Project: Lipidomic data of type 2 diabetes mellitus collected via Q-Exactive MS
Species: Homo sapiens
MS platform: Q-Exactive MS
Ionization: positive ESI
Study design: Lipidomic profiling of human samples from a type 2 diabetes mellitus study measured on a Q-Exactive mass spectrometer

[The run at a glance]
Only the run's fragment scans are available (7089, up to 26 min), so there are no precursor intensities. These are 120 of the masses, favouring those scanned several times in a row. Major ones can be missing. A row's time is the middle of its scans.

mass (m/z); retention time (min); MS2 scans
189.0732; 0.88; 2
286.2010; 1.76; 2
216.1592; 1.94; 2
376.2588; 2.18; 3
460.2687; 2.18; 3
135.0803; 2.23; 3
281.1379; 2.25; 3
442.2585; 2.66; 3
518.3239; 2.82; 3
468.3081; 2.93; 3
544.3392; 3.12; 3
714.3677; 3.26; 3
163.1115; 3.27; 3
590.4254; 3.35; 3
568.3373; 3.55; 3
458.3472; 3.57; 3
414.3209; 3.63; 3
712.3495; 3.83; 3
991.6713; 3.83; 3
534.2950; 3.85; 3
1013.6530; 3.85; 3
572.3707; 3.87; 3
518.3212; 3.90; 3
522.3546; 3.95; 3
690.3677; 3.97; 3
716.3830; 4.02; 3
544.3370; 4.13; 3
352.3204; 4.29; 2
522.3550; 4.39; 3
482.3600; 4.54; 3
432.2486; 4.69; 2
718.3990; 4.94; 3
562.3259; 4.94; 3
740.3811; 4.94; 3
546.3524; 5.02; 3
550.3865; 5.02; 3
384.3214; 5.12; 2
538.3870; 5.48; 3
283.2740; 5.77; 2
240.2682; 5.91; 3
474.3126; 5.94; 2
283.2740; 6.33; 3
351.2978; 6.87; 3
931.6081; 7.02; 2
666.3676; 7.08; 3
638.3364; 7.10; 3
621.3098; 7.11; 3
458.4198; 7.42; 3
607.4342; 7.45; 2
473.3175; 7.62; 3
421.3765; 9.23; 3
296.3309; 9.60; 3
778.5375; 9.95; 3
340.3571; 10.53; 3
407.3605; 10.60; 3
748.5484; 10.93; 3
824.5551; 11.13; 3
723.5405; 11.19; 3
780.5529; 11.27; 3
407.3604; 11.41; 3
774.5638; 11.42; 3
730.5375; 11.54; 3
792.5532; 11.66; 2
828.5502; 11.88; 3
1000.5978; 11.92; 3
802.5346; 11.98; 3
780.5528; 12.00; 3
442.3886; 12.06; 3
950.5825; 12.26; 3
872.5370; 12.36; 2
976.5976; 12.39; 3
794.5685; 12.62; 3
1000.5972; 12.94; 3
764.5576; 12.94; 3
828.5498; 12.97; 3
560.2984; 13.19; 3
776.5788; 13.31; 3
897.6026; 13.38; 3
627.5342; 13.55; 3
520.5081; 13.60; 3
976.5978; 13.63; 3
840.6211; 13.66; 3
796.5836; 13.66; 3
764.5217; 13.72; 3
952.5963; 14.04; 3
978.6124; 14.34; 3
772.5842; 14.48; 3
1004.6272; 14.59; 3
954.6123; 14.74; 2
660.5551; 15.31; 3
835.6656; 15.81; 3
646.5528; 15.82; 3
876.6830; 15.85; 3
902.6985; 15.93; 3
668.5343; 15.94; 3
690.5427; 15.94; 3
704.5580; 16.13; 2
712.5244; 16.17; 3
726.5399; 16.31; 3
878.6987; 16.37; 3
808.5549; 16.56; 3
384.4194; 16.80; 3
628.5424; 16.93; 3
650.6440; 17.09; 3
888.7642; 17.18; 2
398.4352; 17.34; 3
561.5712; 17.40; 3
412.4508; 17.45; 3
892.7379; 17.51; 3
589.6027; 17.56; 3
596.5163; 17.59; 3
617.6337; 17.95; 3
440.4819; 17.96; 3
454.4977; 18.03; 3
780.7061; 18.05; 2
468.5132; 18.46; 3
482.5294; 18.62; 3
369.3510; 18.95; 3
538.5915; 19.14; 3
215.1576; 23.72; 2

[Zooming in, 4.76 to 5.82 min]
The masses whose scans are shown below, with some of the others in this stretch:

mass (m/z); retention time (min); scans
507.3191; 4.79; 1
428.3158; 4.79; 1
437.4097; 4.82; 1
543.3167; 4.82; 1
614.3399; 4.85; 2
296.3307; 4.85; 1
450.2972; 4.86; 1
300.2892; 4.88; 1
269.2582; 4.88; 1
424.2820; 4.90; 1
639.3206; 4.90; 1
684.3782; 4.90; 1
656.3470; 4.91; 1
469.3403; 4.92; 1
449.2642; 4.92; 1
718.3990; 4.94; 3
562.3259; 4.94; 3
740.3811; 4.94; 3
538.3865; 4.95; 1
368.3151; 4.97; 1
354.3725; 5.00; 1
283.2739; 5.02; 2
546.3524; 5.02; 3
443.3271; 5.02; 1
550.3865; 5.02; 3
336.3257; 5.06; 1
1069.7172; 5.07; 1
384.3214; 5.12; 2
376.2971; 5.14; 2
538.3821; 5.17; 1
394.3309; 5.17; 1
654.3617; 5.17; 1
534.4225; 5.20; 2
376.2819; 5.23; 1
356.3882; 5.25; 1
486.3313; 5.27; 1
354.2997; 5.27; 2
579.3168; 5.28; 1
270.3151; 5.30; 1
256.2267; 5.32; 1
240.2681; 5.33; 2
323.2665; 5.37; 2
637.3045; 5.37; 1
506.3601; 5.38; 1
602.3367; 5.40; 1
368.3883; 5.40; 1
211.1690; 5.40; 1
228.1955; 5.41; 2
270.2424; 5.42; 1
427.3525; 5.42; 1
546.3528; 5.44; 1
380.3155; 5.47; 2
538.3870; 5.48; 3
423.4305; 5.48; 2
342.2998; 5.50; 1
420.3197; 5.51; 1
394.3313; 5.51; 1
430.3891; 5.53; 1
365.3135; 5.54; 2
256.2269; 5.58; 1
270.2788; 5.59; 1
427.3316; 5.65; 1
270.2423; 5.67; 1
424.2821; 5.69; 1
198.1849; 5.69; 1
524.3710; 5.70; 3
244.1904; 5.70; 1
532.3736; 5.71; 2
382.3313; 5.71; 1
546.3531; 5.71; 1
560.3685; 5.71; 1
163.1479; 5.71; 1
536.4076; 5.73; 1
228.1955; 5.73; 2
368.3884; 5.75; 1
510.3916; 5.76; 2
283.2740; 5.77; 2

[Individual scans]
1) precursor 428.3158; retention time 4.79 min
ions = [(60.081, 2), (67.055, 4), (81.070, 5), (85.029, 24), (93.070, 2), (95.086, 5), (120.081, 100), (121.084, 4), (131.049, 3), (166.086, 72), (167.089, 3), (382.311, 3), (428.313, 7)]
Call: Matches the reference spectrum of FA 18:2 amide of phenylalanine: C27H41NO3, ion [M+H]+. The chain is known only by its carbons and double bonds.
Peaks:
  67.055 = C5H7+
  81.070 = C6H9+
  85.029 = C4H5O2+
  93.070 = C7H9+
  95.086 = C7H11+
  120.081 = C8H10N+
  131.049 = C9H7O+
  166.086 = C9H12NO2+
  382.311 = C26H40NO+ (CH2O2 lost)
  428.313 = precursor

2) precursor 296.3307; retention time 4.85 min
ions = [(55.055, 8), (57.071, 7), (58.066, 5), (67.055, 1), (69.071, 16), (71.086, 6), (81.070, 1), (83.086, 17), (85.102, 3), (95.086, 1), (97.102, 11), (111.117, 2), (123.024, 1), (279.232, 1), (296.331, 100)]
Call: Likely formula C20H41N ([M+H]+, ion C20H42N+). (p = 0.85).
Peaks:
  55.055 = C4H7+
  57.071 = C4H9+
  58.066 = C3H8N+
  69.071 = C5H9+
  71.086 = C5H11+
  81.070 = C6H9+
  83.086 = C6H11+
  85.102 = C6H13+
  97.102 = C7H13+
  111.117 = C8H15+
  296.331 = precursor

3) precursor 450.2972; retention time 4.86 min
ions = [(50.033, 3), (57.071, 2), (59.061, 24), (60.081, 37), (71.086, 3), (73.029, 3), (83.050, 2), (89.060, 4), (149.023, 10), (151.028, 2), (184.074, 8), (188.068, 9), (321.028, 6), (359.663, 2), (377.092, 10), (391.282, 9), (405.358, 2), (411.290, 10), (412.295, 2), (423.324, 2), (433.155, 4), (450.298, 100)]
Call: Appears at about the same time as scan 1, and together they fit one molecule, C27H41NO3, as [M+H]+ there and [M+Na]+ here. Likely the lipid FA 18:2 amide of phenylalanine (C27H41NO3, [M+Na]+). Another ion of the same compound would help confirm this. (p = 0.88).
Peaks:
  57.071 = C4H9+
  60.081 = C3H10N+
  71.086 = C5H11+
  73.029 = C3H5O2+
  83.050 = C5H7O+
  149.023 = C8H5O3+
  188.068 = C9H11NNaO2+
  411.290 = C27H39O3+ (H2NNa lost)
  450.298 = precursor

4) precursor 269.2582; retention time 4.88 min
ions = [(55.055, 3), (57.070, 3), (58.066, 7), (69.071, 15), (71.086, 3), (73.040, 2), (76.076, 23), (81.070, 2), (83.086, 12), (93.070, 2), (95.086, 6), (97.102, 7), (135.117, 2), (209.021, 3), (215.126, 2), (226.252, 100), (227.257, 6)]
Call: Best ion formula, uncertain: C16H33N2O+.

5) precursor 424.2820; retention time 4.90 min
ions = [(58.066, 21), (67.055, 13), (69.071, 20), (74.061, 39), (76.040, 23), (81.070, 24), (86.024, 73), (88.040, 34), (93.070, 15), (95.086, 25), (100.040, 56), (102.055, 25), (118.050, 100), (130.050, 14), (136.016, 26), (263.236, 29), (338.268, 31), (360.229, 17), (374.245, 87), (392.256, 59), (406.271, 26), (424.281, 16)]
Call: Tentative formulas, best first: C20H43NO6P+, score 0.90. If right, neutral C20H42NO6P, [M+H]+. If C20H43NO6P+: assigned product ions: 392.256 C19H39NO5P+, 374.245 C19H37NO4P+, 136.016 C3H7NO3P+, 130.050 C5H8NO3+, 118.050 C4H8NO3+, 102.055 C4H8NO2+, 100.040 C4H6NO2+, 95.086 C7H11+, 93.070 C7H9+, 88.040 C3H6NO2+, 86.024 C3H4NO2+, 81.070 C6H9+, 76.040 C2H6NO2+, 74.061 C3H8NO+, 69.071 C5H9+, 67.055 C5H7+, 58.066 C3H8N+.

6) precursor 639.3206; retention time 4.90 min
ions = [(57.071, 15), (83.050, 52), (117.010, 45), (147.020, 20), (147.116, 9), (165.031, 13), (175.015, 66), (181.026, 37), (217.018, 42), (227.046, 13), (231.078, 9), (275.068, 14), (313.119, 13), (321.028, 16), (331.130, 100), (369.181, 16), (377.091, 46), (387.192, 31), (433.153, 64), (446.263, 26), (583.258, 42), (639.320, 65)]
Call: Fragments with one fitting formula: 83.050 C5H7O+.

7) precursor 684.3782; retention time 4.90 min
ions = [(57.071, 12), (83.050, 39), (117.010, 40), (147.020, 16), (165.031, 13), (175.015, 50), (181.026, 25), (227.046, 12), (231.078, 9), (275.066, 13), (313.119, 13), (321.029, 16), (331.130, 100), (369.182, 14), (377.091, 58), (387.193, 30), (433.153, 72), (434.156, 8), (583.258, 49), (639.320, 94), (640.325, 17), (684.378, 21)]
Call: Fragments with one fitting formula: 83.050 C5H7O+.

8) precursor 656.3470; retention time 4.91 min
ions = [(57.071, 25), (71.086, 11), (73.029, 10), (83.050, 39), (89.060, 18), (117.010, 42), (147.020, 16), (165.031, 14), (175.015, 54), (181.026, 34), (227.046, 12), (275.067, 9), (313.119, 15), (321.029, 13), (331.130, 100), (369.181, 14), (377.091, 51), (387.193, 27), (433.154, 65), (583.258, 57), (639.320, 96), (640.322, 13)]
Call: Fragments with one fitting formula: 89.060 C4H9O2+, 83.050 C5H7O+, 73.029 C3H5O2+, 71.086 C5H11+.

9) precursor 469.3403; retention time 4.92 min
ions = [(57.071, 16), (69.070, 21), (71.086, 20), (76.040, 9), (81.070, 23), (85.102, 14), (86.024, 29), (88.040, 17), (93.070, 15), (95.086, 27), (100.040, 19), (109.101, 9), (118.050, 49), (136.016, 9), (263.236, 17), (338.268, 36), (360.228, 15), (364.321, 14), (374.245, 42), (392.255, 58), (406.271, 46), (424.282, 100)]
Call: Fragments with one fitting formula: 118.050 C4H8NO3+, 109.101 C8H13+, 100.040 C4H6NO2+, 95.086 C7H11+, 93.070 C7H9+, 88.040 C3H6NO2+, 86.024 C3H4NO2+, 85.102 C6H13+, 81.070 C6H9+, 76.040 C2H6NO2+, 71.086 C5H11+, 69.070 C5H9+, 57.071 C4H9+.

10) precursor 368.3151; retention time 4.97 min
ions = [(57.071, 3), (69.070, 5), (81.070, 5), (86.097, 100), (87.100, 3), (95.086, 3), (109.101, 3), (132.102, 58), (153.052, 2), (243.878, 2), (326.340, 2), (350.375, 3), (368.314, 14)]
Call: Lipid FA 16:1 amide of leucine (C22H41NO3, [M+H]+); chains and positions are not fixed. (p = 0.94).
Peaks:
  69.070 = C5H9+
  81.070 = C6H9+
  86.097 = C5H12N+
  132.102 = C6H14NO2+
  368.314 = precursor

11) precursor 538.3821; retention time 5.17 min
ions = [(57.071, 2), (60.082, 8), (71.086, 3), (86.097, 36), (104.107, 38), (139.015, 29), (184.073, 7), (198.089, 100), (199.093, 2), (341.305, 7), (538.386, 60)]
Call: Fragments with one fitting formula: 104.107 C5H14NO+, 86.097 C5H12N+.

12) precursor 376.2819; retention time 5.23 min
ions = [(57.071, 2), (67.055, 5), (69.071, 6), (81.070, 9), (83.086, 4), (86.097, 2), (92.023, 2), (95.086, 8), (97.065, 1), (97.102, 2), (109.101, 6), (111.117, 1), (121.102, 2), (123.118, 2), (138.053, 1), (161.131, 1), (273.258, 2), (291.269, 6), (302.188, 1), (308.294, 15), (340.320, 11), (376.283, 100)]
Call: Best ion formula, uncertain: C21H39NNaO3+. Another ion of the same compound would help confirm this. (p = 0.87).
Peaks:
  57.071 = C4H9+
  67.055 = C5H7+
  69.071 = C5H9+
  81.070 = C6H9+
  83.086 = C6H11+
  86.097 = C5H12N+
  95.086 = C7H11+
  97.065 = C6H9O+
  97.102 = C7H13+
  109.101 = C8H13+
  111.117 = C8H15+
  121.102 = C9H13+
  123.118 = C9H15+
  138.053 = C5H9NNaO2+
  273.258 = C20H33+
  291.269 = C20H35O+ (CH4NNaO2 lost)
  376.283 = precursor

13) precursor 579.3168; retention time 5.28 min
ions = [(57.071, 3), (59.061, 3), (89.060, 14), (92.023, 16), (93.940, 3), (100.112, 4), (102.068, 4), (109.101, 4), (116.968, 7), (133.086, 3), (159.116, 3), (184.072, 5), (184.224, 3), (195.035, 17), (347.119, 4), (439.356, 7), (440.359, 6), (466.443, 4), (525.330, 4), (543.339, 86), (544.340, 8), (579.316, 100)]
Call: Fragments with one fitting formula: 109.101 C8H13+, 89.060 C4H9O2+.

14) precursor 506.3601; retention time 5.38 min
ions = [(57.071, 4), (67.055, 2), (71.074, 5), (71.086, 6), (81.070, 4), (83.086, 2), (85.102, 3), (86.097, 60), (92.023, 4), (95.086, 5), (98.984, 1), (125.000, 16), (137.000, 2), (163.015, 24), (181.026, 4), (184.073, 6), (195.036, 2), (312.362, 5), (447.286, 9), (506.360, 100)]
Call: Ion formula C26H53NO6P+; adduct and structure open. (p = 1.00).
Peaks:
  57.071 = C4H9+
  71.086 = C5H11+
  81.070 = C6H9+
  85.102 = C6H13+
  86.097 = C5H12N+
  95.086 = C7H11+
  125.000 = C2H6O4P+
  163.015 = C5H8O4P+
  181.026 = C5H10O5P+
  184.073 = C5H15NO4P+
  312.362 = C21H46N+
  506.360 = precursor

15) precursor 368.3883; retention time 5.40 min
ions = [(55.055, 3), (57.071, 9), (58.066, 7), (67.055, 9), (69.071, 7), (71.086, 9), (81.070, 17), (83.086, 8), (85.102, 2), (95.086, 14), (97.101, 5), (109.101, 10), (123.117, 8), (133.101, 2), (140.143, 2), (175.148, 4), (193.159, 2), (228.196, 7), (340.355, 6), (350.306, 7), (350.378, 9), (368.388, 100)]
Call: Likely formula C24H49NO ([M+H]+, ion C24H50NO+). (p = 0.76).
Peaks:
  55.055 = C4H7+
  57.071 = C4H9+
  58.066 = C3H8N+
  67.055 = C5H7+
  69.071 = C5H9+
  71.086 = C5H11+
  81.070 = C6H9+
  83.086 = C6H11+
  85.102 = C6H13+
  95.086 = C7H11+
  97.101 = C7H13+
  109.101 = C8H13+
  123.117 = C9H15+
  140.143 = C9H18N+
  350.378 = C24H48N+ (H2O lost)
  368.388 = precursor

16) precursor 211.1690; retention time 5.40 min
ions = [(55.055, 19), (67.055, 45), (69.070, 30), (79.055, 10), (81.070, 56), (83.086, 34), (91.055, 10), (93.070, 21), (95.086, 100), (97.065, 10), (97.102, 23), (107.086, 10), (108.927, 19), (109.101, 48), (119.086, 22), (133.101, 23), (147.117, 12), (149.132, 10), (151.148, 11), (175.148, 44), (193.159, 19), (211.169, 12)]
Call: Ion formula C13H23O2+; adduct and structure open. (p = 1.00).
Peaks:
  55.055 = C4H7+
  67.055 = C5H7+
  69.070 = C5H9+
  79.055 = C6H7+
  81.070 = C6H9+
  83.086 = C6H11+
  91.055 = C7H7+
  93.070 = C7H9+
  95.086 = C7H11+
  97.065 = C6H9O+
  97.102 = C7H13+
  107.086 = C8H11+
  109.101 = C8H13+
  133.101 = C10H13+
  147.117 = C11H15+
  149.132 = C11H17+ (C2H6O2 lost)
  151.148 = C11H19+ (C2H4O2 lost)
  175.148 = C13H19+ (2 H2O lost)
  193.159 = C13H21O+ (H2O lost)
  211.169 = precursor

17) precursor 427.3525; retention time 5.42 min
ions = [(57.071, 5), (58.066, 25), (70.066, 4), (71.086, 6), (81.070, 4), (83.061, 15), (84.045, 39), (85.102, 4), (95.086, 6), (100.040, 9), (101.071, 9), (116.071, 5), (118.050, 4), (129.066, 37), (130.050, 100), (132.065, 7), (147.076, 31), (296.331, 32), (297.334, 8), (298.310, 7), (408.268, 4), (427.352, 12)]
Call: Likely formula C24H46N2O4 ([M+H]+, ion C24H47N2O4+). (p = 0.97).
Peaks:
  57.071 = C4H9+
  58.066 = C3H8N+
  71.086 = C5H11+
  83.061 = C4H7N2+
  84.045 = C4H6NO+
  85.102 = C6H13+
  95.086 = C7H11+
  100.040 = C4H6NO2+
  101.071 = C4H9N2O+
  116.071 = C5H10NO2+
  118.050 = C4H8NO3+
  129.066 = C5H9N2O2+
  130.050 = C5H8NO3+
  132.065 = C5H10NO3+
  147.076 = C5H11N2O3+
  296.331 = C20H42N+
  427.352 = precursor

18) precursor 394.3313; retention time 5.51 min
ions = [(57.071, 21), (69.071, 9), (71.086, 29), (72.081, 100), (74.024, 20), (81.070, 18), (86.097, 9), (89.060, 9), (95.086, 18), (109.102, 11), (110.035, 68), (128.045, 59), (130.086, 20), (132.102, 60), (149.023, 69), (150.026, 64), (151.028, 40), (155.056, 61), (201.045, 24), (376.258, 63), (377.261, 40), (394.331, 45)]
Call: Fragments with one fitting formula: 132.102 C6H14NO2+, 130.086 C6H12NO2+, 110.035 C4H4N3O+, 109.102 C8H13+, 95.086 C7H11+, 89.060 C4H9O2+, 86.097 C5H12N+, 81.070 C6H9+, 74.024 C2H4NO2+, 72.081 C4H10N+, 71.086 C5H11+, 69.071 C5H9+.

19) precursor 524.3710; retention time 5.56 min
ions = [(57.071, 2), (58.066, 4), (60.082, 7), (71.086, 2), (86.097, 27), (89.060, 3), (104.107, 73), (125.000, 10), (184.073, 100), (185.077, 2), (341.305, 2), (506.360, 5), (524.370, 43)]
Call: Lipid: LPC 18:0 (C26H54NO7P, [M+H]+). Branching and the place of the chain on the backbone are not determined.
Peaks:
  60.082 = C3H10N+
  86.097 = C5H12N+
  104.107 = C5H14NO+
  125.000 = C2H6O4P+
  184.073 = C5H15NO4P+
  506.360 = C26H53NO6P+ (H2O lost)
  524.370 = precursor

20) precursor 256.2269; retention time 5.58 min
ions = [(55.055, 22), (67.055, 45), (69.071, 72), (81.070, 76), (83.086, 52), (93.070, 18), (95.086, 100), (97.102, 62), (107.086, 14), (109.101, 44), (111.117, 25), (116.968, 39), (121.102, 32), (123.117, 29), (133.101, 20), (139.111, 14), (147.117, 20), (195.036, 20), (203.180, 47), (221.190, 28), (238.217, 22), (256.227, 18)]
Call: Ion formula C15H30NO2+; adduct and structure open. (p = 1.00).
Peaks:
  55.055 = C4H7+
  67.055 = C5H7+
  69.071 = C5H9+
  81.070 = C6H9+
  83.086 = C6H11+
  93.070 = C7H9+
  95.086 = C7H11+
  97.102 = C7H13+
  107.086 = C8H11+
  109.101 = C8H13+
  111.117 = C8H15+
  121.102 = C9H13+
  123.117 = C9H15+
  133.101 = C10H13+
  139.111 = C9H15O+
  203.180 = C15H23+ (2 H2O + NH3 lost)
  221.190 = C15H25O+ (H2O + NH3 lost)
  238.217 = C15H28NO+ (H2O lost)
  256.227 = precursor

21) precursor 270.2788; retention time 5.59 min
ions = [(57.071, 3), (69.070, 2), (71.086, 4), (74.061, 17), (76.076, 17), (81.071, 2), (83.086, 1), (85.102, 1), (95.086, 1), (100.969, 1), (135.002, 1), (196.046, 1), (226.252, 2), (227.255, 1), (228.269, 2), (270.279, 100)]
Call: Ion formula C17H36NO+; adduct and structure open. (p = 0.98).
Peaks:
  57.071 = C4H9+
  69.070 = C5H9+
  71.086 = C5H11+
  74.061 = C3H8NO+
  76.076 = C3H10NO+
  81.071 = C6H9+
  83.086 = C6H11+
  85.102 = C6H13+
  95.086 = C7H11+
  228.269 = C15H34N+ (C2H2O lost)
  270.279 = precursor

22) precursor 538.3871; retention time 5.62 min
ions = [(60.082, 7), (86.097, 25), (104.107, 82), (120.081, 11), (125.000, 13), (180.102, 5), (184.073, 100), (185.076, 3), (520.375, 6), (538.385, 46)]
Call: [M+H]+ of LPC 19:0, C27H56NO7P (rule-based lipid annotation).
Peaks:
  60.082 = C3H10N+
  86.097 = C5H12N+
  104.107 = C5H14NO+
  120.081 = C8H10N+
  125.000 = C2H6O4P+
  180.102 = C10H14NO2+
  184.073 = C5H15NO4P+
  520.375 = C27H55NO6P+ (H2O lost)
  538.385 = precursor

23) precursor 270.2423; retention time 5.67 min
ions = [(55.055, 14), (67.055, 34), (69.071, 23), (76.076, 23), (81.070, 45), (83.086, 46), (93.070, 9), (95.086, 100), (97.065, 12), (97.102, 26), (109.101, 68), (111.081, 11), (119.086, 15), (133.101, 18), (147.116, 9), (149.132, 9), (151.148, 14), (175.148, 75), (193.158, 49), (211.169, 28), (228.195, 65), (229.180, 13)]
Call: Ion formula C16H32NO2+; adduct and structure open. (p = 0.90).
Peaks:
  55.055 = C4H7+
  67.055 = C5H7+
  69.071 = C5H9+
  76.076 = C3H10NO+
  81.070 = C6H9+
  83.086 = C6H11+
  93.070 = C7H9+
  95.086 = C7H11+
  97.065 = C6H9O+
  97.102 = C7H13+
  109.101 = C8H13+
  111.081 = C7H11O+
  119.086 = C9H11+
  133.101 = C10H13+
  147.116 = C11H15+
  151.148 = C11H19+
  175.148 = C13H19+
  193.158 = C13H21O+
  211.169 = C13H23O2+ (C3H9N lost)
  228.195 = C13H26NO2+ (C3H6 lost)

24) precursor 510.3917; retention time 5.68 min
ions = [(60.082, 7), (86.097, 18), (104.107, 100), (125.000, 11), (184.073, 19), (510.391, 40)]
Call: C26H56NO6P, seen as [M+H]+: LPC O-18:0. The spectrum gives chain length, not branching or attachment site.
Peaks:
  60.082 = C3H10N+
  86.097 = C5H12N+
  104.107 = C5H14NO+
  125.000 = C2H6O4P+
  184.073 = C5H15NO4P+
  510.391 = precursor

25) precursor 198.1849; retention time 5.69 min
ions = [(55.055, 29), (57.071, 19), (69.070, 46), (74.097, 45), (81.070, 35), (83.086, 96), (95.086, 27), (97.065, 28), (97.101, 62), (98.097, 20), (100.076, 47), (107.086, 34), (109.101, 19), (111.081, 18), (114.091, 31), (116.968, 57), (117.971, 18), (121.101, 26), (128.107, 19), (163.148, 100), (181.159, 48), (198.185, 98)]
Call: Ion formula C12H24NO+; adduct and structure open. (p = 1.00).
Chance of each structure for C12H25NO2 [M+H-H2O]+:
  3-hydroxydodecanamide, CCCCCCCCCC(O)CC(N)=O (0.07)
  CCCCCCC(O)CCCCC(N)=O (in silico) (0.03)
  none of these (0.90)
Peaks:
  55.055 = C4H7+
  57.071 = C4H9+
  69.070 = C5H9+
  74.097 = C4H12N+
  81.070 = C6H9+
  83.086 = C6H11+
  95.086 = C7H11+
  97.065 = C6H9O+
  97.101 = C7H13+
  98.097 = C6H12N+
  100.076 = C5H10NO+ (C7H14 lost)
  107.086 = C8H11+
  109.101 = C8H13+ (C4H11NO lost)
  111.081 = C7H11O+ (C5H13N lost)
  114.091 = C6H12NO+ (C6H12 lost)
  121.101 = C9H13+
  128.107 = C7H14NO+ (C5H10 lost)
  163.148 = C12H19+ (H2O + NH3 lost)
  181.159 = C12H21O+ (NH3 lost)
  198.185 = precursor

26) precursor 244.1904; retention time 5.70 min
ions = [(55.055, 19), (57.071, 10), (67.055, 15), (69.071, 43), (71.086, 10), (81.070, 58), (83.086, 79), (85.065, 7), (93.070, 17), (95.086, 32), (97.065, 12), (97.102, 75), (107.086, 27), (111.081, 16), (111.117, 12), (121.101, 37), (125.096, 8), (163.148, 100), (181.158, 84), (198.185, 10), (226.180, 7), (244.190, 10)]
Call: Likely formula C13H25NO3 ([M+H]+, ion C13H26NO3+). (p = 0.92).
Chance of each structure for C13H25NO3 [M+H]+:
  13-amino-13-oxotridecanoic acid, NC(=O)CCCCCCCCCCCC(=O)O (in silico) (0.13)
  none of these (0.87)
Peaks:
  55.055 = C4H7+
  57.071 = C4H9+
  67.055 = C5H7+
  69.071 = C5H9+
  71.086 = C5H11+
  81.070 = C6H9+
  83.086 = C6H11+
  85.065 = C5H9O+
  93.070 = C7H9+
  95.086 = C7H11+
  97.065 = C6H9O+
  97.102 = C7H13+
  107.086 = C8H11+
  111.081 = C7H11O+
  111.117 = C8H15+
  121.101 = C9H13+
  125.096 = C8H13O+
  163.148 = C12H19+
  181.158 = C12H21O+ (CH5NO2 lost)
  198.185 = C12H24NO+ (CH2O2 lost)
  244.190 = precursor

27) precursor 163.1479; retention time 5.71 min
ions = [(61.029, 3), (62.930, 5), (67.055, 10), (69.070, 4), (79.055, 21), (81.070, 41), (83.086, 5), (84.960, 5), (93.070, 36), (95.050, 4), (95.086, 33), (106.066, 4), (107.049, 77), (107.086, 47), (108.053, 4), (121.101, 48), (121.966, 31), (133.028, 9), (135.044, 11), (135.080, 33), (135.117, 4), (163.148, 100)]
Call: Ion formula C12H19+; adduct and structure open. (p = 1.00).
Peaks:
  67.055 = C5H7+ (C7H12 lost)
  69.070 = C5H9+ (C7H10 lost)
  79.055 = C6H7+ (C6H12 lost)
  81.070 = C6H9+ (C6H10 lost)
  83.086 = C6H11+ (C6H8 lost)
  93.070 = C7H9+ (C5H10 lost)
  95.086 = C7H11+ (C5H8 lost)
  107.086 = C8H11+ (C4H8 lost)
  121.101 = C9H13+ (C3H6 lost)
  135.117 = C10H15+ (C2H4 lost)
  163.148 = precursor

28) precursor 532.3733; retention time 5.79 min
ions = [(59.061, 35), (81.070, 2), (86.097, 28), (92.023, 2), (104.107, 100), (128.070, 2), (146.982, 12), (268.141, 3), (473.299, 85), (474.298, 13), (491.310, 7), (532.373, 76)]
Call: Comes out with scan 24, and together they fit one molecule, C26H56NO6P, as [M+H]+ there and [M+Na]+ here. The ion is then C26H56NNaO6P+.
Peaks:
  86.097 = C5H12N+
  104.107 = C5H14NO+
  146.982 = C2H5NaO4P+
  474.298 = C22H46NNaO6P+ (C4H10 lost)
  532.373 = precursor

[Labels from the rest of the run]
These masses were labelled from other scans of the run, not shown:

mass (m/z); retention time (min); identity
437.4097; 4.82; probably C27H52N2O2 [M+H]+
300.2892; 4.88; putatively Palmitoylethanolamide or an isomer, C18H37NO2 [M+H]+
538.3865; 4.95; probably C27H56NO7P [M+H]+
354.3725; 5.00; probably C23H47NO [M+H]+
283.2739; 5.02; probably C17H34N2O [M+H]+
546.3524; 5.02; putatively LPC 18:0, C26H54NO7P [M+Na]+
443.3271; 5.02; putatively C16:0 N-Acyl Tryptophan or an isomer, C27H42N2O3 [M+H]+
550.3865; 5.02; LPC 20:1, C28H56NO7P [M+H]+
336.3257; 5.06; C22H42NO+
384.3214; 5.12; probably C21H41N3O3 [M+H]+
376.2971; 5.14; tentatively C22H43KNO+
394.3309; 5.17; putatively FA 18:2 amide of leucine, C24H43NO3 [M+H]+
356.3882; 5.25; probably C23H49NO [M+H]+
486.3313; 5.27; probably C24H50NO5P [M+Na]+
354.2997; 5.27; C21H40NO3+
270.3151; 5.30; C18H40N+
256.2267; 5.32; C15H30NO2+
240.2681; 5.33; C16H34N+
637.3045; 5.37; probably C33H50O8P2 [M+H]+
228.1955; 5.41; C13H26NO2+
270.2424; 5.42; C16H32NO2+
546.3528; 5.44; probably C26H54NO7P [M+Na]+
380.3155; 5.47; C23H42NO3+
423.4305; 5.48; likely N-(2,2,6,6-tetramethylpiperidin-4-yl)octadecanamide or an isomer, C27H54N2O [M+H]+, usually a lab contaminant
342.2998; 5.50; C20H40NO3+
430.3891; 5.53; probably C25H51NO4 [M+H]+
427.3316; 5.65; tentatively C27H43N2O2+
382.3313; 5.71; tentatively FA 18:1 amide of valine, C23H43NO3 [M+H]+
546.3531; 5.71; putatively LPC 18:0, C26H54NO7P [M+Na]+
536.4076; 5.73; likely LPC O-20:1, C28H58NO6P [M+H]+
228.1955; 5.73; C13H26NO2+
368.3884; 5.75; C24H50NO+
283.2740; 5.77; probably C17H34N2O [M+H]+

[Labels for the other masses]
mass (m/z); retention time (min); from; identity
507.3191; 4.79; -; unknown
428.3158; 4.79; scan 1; putatively FA 18:2 amide of phenylalanine, C27H41NO3 [M+H]+
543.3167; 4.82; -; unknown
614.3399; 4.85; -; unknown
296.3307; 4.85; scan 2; probably C20H41N [M+H]+
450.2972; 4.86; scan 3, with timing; probably [M+Na]+ of the molecule that gives 428.3158 (putatively FA 18:2 amide of phenylalanine)
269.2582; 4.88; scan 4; tentatively C16H33N2O+
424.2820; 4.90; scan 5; unknown
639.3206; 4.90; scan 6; unknown
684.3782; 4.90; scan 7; unknown
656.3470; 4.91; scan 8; unknown
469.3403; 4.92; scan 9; unknown
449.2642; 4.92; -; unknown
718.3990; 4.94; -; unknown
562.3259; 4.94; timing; probably [M+K]+ of the molecule that gives 546.3524 (putatively LPC 18:0)
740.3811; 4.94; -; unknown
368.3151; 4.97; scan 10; FA 16:1 amide of leucine, C22H41NO3 [M+H]+
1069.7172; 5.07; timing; probably [2M+Na]+ of the molecule that gives 546.3524 (putatively LPC 18:0)
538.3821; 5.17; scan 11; unknown
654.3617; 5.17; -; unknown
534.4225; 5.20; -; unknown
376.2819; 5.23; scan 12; tentatively C21H39NNaO3+
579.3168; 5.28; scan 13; unknown
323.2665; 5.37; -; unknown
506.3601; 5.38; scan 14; C26H53NO6P+
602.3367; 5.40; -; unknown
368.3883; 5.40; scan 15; probably C24H49NO [M+H]+
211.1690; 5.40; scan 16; C13H23O2+
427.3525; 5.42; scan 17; probably C24H46N2O4 [M+H]+
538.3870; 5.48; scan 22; LPC 19:0, C27H56NO7P [M+H]+
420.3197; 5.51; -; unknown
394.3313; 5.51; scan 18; unknown
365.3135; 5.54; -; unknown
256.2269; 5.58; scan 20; C15H30NO2+
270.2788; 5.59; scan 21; C17H36NO+
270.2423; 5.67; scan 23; C16H32NO2+
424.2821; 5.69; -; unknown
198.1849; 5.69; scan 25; C12H24NO+
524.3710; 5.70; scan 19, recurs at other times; LPC 18:0, C26H54NO7P [M+H]+ (perhaps background, or a peak's tail)
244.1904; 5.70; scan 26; probably C13H25NO3 [M+H]+
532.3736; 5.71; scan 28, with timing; probably [M+Na]+ of the molecule that gives 510.3916 (putatively LPC O-18:0)
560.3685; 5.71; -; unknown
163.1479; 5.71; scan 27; C12H19+
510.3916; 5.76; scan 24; putatively LPC O-18:0, C26H56NO6P [M+H]+

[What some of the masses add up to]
- At 4.79 min, 2 masses probably come from one molecule, putatively FA 18:2 amide of phenylalanine (C27H41NO3): 428.3158 [M+H]+ and 450.2972 [M+Na]+.
- At 5.02 min, 3 masses probably come from one molecule, putatively LPC 18:0 (C26H54NO7P): 546.3524 [M+Na]+, 562.3259 [M+K]+ and 1069.7172 [2M+Na]+.
- At 5.76 min, 2 masses probably come from one molecule, putatively LPC O-18:0 (C26H56NO6P): 510.3916 [M+H]+ and 532.3736 [M+Na]+.